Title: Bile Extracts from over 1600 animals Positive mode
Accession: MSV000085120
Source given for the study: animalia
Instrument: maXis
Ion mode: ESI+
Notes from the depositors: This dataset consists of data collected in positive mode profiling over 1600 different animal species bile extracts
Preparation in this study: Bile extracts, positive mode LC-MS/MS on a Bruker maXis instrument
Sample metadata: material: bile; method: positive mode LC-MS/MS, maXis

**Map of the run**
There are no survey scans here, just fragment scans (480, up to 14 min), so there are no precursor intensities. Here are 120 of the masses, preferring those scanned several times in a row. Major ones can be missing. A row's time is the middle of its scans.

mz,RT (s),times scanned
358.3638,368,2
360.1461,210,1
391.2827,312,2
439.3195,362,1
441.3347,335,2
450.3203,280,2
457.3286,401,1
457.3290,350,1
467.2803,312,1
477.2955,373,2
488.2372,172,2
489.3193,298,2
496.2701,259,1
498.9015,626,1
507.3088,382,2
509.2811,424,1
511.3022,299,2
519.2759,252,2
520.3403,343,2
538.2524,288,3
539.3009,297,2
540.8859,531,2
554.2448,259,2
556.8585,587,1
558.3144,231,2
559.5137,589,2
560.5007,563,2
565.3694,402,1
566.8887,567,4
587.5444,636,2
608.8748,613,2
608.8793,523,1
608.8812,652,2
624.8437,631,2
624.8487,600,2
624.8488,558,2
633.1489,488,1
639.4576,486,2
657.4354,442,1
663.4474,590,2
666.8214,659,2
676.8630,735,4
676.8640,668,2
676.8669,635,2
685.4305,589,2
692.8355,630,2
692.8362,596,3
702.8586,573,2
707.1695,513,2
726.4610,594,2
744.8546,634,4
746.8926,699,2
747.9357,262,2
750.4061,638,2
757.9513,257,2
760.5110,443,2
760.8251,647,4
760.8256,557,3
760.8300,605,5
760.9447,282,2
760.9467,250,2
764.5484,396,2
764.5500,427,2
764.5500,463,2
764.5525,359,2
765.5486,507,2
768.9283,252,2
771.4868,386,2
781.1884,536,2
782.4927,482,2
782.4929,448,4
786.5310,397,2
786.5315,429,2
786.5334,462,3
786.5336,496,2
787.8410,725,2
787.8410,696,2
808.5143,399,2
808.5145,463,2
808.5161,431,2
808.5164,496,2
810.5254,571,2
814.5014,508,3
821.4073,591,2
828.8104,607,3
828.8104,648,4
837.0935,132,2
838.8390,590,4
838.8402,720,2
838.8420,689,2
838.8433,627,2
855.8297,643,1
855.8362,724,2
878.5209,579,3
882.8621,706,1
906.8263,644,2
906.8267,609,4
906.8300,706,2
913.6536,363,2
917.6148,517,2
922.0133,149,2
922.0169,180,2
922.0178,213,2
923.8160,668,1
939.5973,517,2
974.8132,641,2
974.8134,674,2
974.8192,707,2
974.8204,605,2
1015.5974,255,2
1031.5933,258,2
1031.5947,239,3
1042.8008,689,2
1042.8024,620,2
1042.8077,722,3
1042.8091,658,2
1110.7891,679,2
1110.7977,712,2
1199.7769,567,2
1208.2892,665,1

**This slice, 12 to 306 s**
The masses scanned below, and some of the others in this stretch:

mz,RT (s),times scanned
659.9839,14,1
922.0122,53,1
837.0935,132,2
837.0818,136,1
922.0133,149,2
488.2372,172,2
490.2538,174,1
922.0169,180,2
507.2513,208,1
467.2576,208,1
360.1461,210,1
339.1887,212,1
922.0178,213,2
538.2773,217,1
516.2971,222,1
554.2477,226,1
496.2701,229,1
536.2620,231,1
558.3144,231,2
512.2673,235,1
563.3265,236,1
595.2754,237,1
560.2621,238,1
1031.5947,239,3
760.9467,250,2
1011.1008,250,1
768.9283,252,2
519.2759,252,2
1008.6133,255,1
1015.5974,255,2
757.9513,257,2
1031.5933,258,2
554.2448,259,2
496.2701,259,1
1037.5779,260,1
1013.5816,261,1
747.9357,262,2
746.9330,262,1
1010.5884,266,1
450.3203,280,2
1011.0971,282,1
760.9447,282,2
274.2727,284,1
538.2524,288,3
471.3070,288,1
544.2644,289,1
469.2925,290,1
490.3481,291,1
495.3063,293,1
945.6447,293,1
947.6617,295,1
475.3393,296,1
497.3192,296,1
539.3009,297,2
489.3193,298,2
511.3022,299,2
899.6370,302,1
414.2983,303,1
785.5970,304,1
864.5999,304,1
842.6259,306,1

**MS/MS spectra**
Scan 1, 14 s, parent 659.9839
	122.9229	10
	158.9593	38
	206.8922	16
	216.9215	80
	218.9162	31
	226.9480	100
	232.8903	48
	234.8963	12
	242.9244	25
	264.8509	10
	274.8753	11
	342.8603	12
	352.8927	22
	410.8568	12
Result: Likely inorganic or metal-containing ion. A better scan would help confirm this. Confidence 0.78.

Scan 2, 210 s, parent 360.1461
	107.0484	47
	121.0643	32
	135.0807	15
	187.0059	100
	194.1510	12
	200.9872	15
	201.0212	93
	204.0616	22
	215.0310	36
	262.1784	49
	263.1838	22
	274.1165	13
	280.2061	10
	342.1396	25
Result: Ion formula probably C16H26NO6S+. A better scan would help confirm this. Confidence 0.72.
Peak assignments:
- 107.0484 = C7H7O+
- 121.0643 = C8H9O+
- 135.0807 = C9H11O+
- 187.0059 = C7H7O4S+
- 201.0212 = C8H9O4S+
- 262.1784 = C16H24NO2+ loss of H2O4S
- 342.1396 = C16H24NO5S+ loss of H2O

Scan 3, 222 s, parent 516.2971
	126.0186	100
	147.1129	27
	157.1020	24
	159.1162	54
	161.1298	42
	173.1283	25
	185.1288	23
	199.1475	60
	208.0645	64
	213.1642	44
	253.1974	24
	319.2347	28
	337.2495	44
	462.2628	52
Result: [M+H]+ of C26H45NO7S; a weak lead is Taurocholic acid, CC(CCC(=O)NCCS(=O)(=O)O)C1CCC2C3C(O)CC4CC(O)CCC4(C)C3CC(O)C12C or something close to it. Confidence 0.59. Class: Steroids and steroid derivatives.
Peak assignments:
- 126.0186 = C5H4NO3+
- 157.1020 = C12H13+
- 159.1162 = C12H15+
- 199.1475 = C15H19+
- 208.0645 = C7H14NO4S+
- 213.1642 = C16H21+
- 253.1974 = C16H29S+
- 337.2495 = C24H33O+

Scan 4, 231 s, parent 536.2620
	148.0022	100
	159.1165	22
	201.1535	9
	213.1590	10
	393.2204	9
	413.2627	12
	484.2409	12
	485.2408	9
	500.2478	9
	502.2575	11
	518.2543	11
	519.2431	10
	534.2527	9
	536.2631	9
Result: Ion formula probably C26H43NNaO7S+. Confidence 0.68. Class: Steroids and steroid derivatives.
Peak assignments:
- 159.1165 = C12H15+
- 413.2627 = C24H38NaO4+
- 518.2543 = C26H41NNaO6S+ loss of H2O
- 536.2631 = C26H43NNaO7S+ precursor

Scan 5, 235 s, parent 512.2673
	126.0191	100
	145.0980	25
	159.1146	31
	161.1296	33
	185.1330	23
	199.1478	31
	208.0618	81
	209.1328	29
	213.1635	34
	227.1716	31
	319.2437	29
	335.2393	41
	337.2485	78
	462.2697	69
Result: Ion formula probably C26H42NO7S+. Confidence 0.59.
Peak assignments:
- 126.0191 = C5H4NO3+
- 185.1330 = C14H17+
- 199.1478 = C15H19+
- 209.1328 = C16H17+
- 213.1635 = C16H21+

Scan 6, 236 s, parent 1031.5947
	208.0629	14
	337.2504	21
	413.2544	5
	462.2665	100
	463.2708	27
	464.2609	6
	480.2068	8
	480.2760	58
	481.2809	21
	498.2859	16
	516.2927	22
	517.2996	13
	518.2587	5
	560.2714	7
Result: Ion formula C52H91N2O14S2+; adduct and structure open. Confidence 1.00. Class: Steroids and steroid derivatives.
Peak assignments:
- 208.0629 = C7H14NO4S+

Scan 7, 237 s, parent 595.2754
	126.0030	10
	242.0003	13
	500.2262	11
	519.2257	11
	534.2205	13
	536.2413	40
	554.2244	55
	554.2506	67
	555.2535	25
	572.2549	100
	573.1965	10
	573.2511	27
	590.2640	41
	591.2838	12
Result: Ion formula probably C26H47N2O9S2+. This ion alone may not settle the call. Much of the strong signal is not assigned to this ion.

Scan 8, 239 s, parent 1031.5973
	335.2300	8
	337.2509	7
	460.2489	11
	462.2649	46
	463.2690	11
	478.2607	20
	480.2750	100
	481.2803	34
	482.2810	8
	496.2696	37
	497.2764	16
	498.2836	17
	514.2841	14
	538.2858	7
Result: Ion formula C52H91N2O14S2+; adduct and structure open. Confidence 1.00. Class: Steroids and steroid derivatives.

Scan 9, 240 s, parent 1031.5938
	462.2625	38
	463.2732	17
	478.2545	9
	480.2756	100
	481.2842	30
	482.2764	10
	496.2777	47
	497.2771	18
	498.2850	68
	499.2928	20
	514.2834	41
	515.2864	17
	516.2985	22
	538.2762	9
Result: Ion formula C52H91N2O14S2+; adduct and structure open. Confidence 1.00. Class: Steroids and steroid derivatives.

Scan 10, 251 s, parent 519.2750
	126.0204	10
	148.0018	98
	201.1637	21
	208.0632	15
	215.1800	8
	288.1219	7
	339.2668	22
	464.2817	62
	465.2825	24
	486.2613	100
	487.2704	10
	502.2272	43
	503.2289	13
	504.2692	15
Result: Ion formula probably C26H45O8S+. The selected precursor is its M+2 isotope peak. Confidence 0.65.

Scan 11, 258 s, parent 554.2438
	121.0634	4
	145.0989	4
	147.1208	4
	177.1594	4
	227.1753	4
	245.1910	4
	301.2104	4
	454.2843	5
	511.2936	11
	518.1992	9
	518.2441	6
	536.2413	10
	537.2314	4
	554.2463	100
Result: Ion formula probably C29H36N3O8+. A better scan would help confirm this.

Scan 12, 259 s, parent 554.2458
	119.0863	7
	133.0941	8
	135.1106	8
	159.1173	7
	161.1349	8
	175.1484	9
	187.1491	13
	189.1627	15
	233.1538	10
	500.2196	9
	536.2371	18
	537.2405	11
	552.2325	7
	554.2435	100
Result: Ion formula probably C29H36N3O8+. A better scan would help confirm this. Confidence 0.75.
Peak assignments:
- 119.0863 = C9H11+
- 159.1173 = C12H15+
- 175.1484 = C13H19+
- 187.1491 = C14H19+
- 189.1627 = C14H21+
- 233.1538 = C15H21O2+
- 500.2196 = C29H30N3O5+ loss of 3 H2O
- 536.2371 = C29H34N3O7+ loss of H2O
- 554.2435 = C29H36N3O8+ precursor

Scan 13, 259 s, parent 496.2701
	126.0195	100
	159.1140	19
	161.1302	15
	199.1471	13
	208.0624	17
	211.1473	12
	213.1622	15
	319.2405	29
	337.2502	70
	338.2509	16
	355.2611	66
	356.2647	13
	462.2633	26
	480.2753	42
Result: Ion formula probably C26H42NO6S+. Confidence 0.88. Class: Steroids and steroid derivatives.
Peak assignments:
- 126.0195 = C5H4NO3+
- 199.1471 = C15H19+
- 208.0624 = C7H14NO4S+
- 211.1473 = C16H19+
- 213.1622 = C16H21+
- 319.2405 = C24H31+
- 337.2502 = C24H33O+
- 355.2611 = C24H35O2+

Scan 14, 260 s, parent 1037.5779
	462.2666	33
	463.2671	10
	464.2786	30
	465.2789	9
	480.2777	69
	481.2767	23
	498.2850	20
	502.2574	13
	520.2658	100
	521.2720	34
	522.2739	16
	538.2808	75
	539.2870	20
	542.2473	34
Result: Ion formula C52H93O16S2+; adduct and structure open. A better scan would help confirm this. Much of the strong signal is not assigned to this ion.

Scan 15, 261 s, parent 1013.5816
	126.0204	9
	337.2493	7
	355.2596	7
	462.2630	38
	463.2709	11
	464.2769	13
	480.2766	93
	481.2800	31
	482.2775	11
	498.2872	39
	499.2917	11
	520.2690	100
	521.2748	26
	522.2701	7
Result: Ion formula probably C52H89N2O13S2+. This ion alone may not settle the call. Confidence 0.86.
Peak assignments:
- 126.0204 = C2H8NO3S+
- 464.2769 = C29H38NO4+

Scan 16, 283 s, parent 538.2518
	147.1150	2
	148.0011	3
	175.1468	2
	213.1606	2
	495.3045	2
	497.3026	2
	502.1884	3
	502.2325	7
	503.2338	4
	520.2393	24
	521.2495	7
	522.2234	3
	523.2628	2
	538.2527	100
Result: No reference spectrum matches. Tentative formulas, best first: C27H37N3NaO7+, score 0.14. Losses from the precursor: H2O to 520.2393, 2 H2O to 502.2325.

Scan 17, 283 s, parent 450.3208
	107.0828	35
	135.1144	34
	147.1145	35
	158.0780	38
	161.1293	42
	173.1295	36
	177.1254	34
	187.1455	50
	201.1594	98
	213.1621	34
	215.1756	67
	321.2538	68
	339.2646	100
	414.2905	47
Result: Ion formula C26H44NO5+; adduct and structure open. A better scan would help confirm this. Much of the strong signal is not assigned to this ion.

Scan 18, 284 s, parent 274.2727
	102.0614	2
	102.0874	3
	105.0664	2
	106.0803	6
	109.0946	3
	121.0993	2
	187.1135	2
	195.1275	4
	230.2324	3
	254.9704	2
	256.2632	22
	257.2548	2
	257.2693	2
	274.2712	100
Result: Ion formula probably C16H36NO2+. Confidence 0.72.
Peak assignments:
- 256.2632 = C16H34NO+ loss of H2O
- 274.2712 = C16H36NO2+ precursor

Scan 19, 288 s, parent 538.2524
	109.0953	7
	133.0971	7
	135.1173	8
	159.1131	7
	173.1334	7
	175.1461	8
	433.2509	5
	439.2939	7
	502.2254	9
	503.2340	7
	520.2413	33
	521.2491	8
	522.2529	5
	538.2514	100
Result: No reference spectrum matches. Formula: undetermined. Losses from the precursor: H2O to 520.2413. By mass alone: 135.1173 C10H15+.

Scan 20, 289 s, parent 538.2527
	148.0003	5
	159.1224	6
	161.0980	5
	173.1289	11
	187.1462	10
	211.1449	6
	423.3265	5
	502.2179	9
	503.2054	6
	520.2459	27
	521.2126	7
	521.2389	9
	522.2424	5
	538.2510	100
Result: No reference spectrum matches. Formula: undetermined. Losses from the precursor: H2O to 520.2459. By mass alone: 159.1224 C6H15N4O+.

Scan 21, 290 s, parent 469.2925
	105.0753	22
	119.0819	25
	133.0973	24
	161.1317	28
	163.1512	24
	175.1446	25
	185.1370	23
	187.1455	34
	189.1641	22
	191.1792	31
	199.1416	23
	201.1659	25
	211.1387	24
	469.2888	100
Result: Ion formula probably C27H42NaO5+. This ion alone may not settle the call. Confidence 0.83.
Peak assignments:
- 161.1317 = C12H17+
- 189.1641 = C14H21+
- 191.1792 = C14H23+
- 469.2888 = C27H42NaO5+ precursor

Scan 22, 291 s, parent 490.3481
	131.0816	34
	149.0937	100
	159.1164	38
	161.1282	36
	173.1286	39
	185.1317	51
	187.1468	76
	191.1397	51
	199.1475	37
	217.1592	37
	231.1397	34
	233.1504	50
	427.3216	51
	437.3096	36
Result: Ion formula C29H48NO5+; adduct and structure open. Much of the strong signal is not assigned to this ion.

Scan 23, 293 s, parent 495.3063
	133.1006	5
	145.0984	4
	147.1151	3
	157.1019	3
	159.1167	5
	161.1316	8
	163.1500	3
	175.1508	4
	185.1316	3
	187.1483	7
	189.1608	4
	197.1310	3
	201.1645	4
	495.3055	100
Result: Likely formula C29H44O5 ([M+Na]+, ion C29H44NaO5+). This ion alone may not settle the call. Confidence 0.76.
Peak assignments:
- 133.1006 = C10H13+
- 157.1019 = C12H13+
- 159.1167 = C12H15+
- 161.1316 = C12H17+
- 185.1316 = C14H17+
- 187.1483 = C14H19+
- 201.1645 = C15H21+
- 495.3055 = C29H44NaO5+ precursor

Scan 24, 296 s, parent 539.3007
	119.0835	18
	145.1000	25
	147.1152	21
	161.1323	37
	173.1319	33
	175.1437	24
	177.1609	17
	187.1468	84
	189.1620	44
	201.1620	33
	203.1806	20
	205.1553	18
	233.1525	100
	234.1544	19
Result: Likely formula C27H48O7S ([M+Na]+, ion C27H48NaO7S+). Confidence 0.88. Class: Steroids and steroid derivatives. A better scan would help confirm this.
Peak assignments:
- 161.1323 = C12H17+
- 173.1319 = C13H17+
- 205.1553 = C12H22NaO+

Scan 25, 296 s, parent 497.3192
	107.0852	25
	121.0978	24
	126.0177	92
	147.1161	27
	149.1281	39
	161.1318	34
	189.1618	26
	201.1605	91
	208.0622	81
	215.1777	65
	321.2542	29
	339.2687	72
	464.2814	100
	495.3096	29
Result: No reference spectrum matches. Formula: undetermined.

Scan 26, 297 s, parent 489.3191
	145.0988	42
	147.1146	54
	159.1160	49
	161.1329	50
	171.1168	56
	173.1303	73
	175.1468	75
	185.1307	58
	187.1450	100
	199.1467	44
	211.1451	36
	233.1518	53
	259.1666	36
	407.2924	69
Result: Likely formula C29H44O6 ([M+H]+, ion C29H45O6+). Confidence 0.77.
Peak assignments:
- 159.1160 = C12H15+
- 161.1329 = C12H17+
- 171.1168 = C13H15+
- 175.1468 = C13H19+
- 185.1307 = C14H17+
- 199.1467 = C15H19+
- 233.1518 = C15H21O2+
- 259.1666 = C17H23O2+
- 407.2924 = C28H39O2+
Structure candidates for C29H44O6 [M+H]+, most likely first:
- CC1(C)CCC2(C(=O)O)CCC3=C(CCC4C3(C)CCC3C4(C)CC(O)C(O)C3(C)C(=O)O)C2C1: 0.16
- not listed: 0.84

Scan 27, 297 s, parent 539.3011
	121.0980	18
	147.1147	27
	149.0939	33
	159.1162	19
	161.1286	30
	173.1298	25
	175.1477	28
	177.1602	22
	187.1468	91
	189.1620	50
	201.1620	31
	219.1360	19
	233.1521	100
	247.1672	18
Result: Likely formula C27H48O7S ([M+Na]+, ion C27H48NaO7S+). Confidence 0.91. Class: Steroids and steroid derivatives. A better scan would help confirm this.
Peak assignments:
- 149.0939 = C8H14NaO+
- 159.1162 = C12H15+
- 175.1477 = C13H19+

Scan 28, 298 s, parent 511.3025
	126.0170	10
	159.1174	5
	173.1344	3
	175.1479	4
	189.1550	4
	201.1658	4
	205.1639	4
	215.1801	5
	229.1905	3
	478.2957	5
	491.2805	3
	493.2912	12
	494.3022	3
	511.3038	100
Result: Appears at about the same time as scan 26, and the two masses fit one molecule, C29H44O6, as [M+H]+ there and [M+Na]+ here. The ion is then C29H44NaO6+.
Peak assignments:
- 159.1174 = C12H15+
- 175.1479 = C13H19+
- 215.1801 = C16H23+
- 493.2912 = C29H42NaO5+ loss of H2O
- 511.3038 = C29H44NaO6+ precursor

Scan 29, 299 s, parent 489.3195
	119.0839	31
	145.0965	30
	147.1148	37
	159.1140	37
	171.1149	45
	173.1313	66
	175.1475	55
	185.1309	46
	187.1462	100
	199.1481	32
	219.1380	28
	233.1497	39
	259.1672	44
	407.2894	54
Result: Likely formula C29H44O6 ([M+H]+, ion C29H45O6+). Confidence 0.75.
Peak assignments:
- 119.0839 = C9H11+
- 171.1149 = C13H15+
- 173.1313 = C13H17+
- 175.1475 = C13H19+
- 185.1309 = C14H17+
- 187.1462 = C14H19+
- 199.1481 = C15H19+
- 219.1380 = C14H19O2+
- 259.1672 = C17H23O2+
Structure candidates for C29H44O6 [M+H]+, most likely first:
- CC1(C)CCC2(C(=O)O)CCC3=C(CCC4C3(C)CCC3C4(C)CC(O)C(O)C3(C)C(=O)O)C2C1: 0.16
- not listed: 0.84

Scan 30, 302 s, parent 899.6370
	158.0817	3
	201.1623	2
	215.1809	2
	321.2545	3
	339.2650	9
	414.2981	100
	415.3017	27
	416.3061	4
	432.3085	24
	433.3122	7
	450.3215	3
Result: Ion formula C52H87N2O10+; adduct and structure open. A better scan would help confirm this. Confidence 0.98.
Peak assignments:
- 414.2981 = C26H40NO3+
- 432.3085 = C26H42NO4+

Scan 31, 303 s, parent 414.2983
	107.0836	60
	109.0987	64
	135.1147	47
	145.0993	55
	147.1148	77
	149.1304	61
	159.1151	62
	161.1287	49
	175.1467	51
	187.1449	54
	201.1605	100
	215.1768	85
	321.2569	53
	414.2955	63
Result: Ion formula C26H40NO3+; adduct and structure open. A better scan would help confirm this. Much of the strong signal is not assigned to this ion.

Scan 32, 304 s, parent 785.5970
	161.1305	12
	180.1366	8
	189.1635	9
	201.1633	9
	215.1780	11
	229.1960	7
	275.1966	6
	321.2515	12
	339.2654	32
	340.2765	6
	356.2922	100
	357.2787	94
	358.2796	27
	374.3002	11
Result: Ion formula probably C48H81O8+. Confidence 0.54. Class: Steroids and steroid derivatives.
Peak assignments:
- 189.1635 = C14H21+
- 201.1633 = C15H21+
- 215.1780 = C16H23+
- 229.1960 = C17H25+
- 339.2654 = C24H35O+
- 357.2787 = C24H37O2+

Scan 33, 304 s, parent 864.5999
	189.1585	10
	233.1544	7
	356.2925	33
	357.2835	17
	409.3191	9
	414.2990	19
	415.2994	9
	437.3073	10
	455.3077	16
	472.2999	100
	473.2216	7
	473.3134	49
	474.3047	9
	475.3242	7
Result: Ion formula probably C52H82NO9+. This ion alone may not settle the call. Confidence 0.63.
Peak assignments:
- 233.1544 = C15H21O2+
- 356.2925 = C24H38NO+
- 414.2990 = C26H40NO3+
- 472.2999 = C35H38N+
- 473.2216 = C37H29+

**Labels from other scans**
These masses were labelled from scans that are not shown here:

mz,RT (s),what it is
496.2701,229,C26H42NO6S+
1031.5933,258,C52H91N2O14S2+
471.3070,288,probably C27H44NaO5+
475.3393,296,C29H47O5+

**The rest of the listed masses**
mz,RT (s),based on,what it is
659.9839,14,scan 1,probably an inorganic or metal-containing ion
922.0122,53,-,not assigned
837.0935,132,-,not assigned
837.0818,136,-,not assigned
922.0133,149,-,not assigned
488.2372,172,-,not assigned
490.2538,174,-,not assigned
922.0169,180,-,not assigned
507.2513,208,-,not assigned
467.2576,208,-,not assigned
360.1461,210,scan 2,tentatively C16H26NO6S+
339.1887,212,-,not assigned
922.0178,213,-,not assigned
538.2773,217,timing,probably [M+Na]+ of the molecule that gives 516.2971 (tentatively Taurocholic acid or an isomer)
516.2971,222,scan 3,"tentatively Taurocholic acid or an isomer, C26H45NO7S [M+H]+"
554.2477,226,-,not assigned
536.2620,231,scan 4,tentatively C26H43NNaO7S+
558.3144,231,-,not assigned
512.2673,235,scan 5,tentatively C26H42NO7S+
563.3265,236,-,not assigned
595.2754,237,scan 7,tentatively C26H47N2O9S2+ (the spectrum may be mixed)
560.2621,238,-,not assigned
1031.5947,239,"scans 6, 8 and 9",C52H91N2O14S2+
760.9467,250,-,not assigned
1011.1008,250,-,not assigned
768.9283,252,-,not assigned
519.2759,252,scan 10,perhaps an isotope peak of C26H45O8S+
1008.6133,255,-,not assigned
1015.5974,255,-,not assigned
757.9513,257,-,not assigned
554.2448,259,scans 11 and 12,tentatively C29H36N3O8+
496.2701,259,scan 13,tentatively C26H42NO6S+
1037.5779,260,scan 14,probably C52H93O16S2+ (the spectrum may be mixed)
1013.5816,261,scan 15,tentatively C52H89N2O13S2+
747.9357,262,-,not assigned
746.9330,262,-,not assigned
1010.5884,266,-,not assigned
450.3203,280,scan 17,probably C26H44NO5+ (the spectrum may be mixed)
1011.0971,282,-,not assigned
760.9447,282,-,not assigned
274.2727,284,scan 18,tentatively C16H36NO2+
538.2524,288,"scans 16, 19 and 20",not assigned
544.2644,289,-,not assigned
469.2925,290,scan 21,tentatively C27H42NaO5+
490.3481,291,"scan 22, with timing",probably [M+NH4]+ of the molecule that gives 495.3063 (C29H44O5)
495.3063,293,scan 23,probably C29H44O5 [M+Na]+
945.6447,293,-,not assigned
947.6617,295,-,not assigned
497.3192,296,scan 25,not assigned
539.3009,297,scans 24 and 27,probably C27H48O7S [M+Na]+
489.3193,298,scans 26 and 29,probably C29H44O6 [M+H]+
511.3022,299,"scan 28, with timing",probably [M+Na]+ of the molecule that gives 489.3193 (C29H44O6)
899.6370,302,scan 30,probably C52H87N2O10+
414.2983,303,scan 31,probably C26H40NO3+ (the spectrum may be mixed)
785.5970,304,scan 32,tentatively C48H81O8+
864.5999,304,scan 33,tentatively C52H82NO9+
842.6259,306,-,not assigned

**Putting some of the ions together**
- At 222 s, 2 masses probably come from one molecule, tentatively Taurocholic acid or an isomer (C26H45NO7S): 516.2971 [M+H]+ and 538.2773 [M+Na]+.
- At 293 s, 2 masses probably come from one molecule, C29H44O5: 495.3063 [M+Na]+ and 490.3481 [M+NH4]+.
- At 298 s, 2 masses probably come from one molecule, C29H44O6: 489.3193 [M+H]+ and 511.3022 [M+Na]+.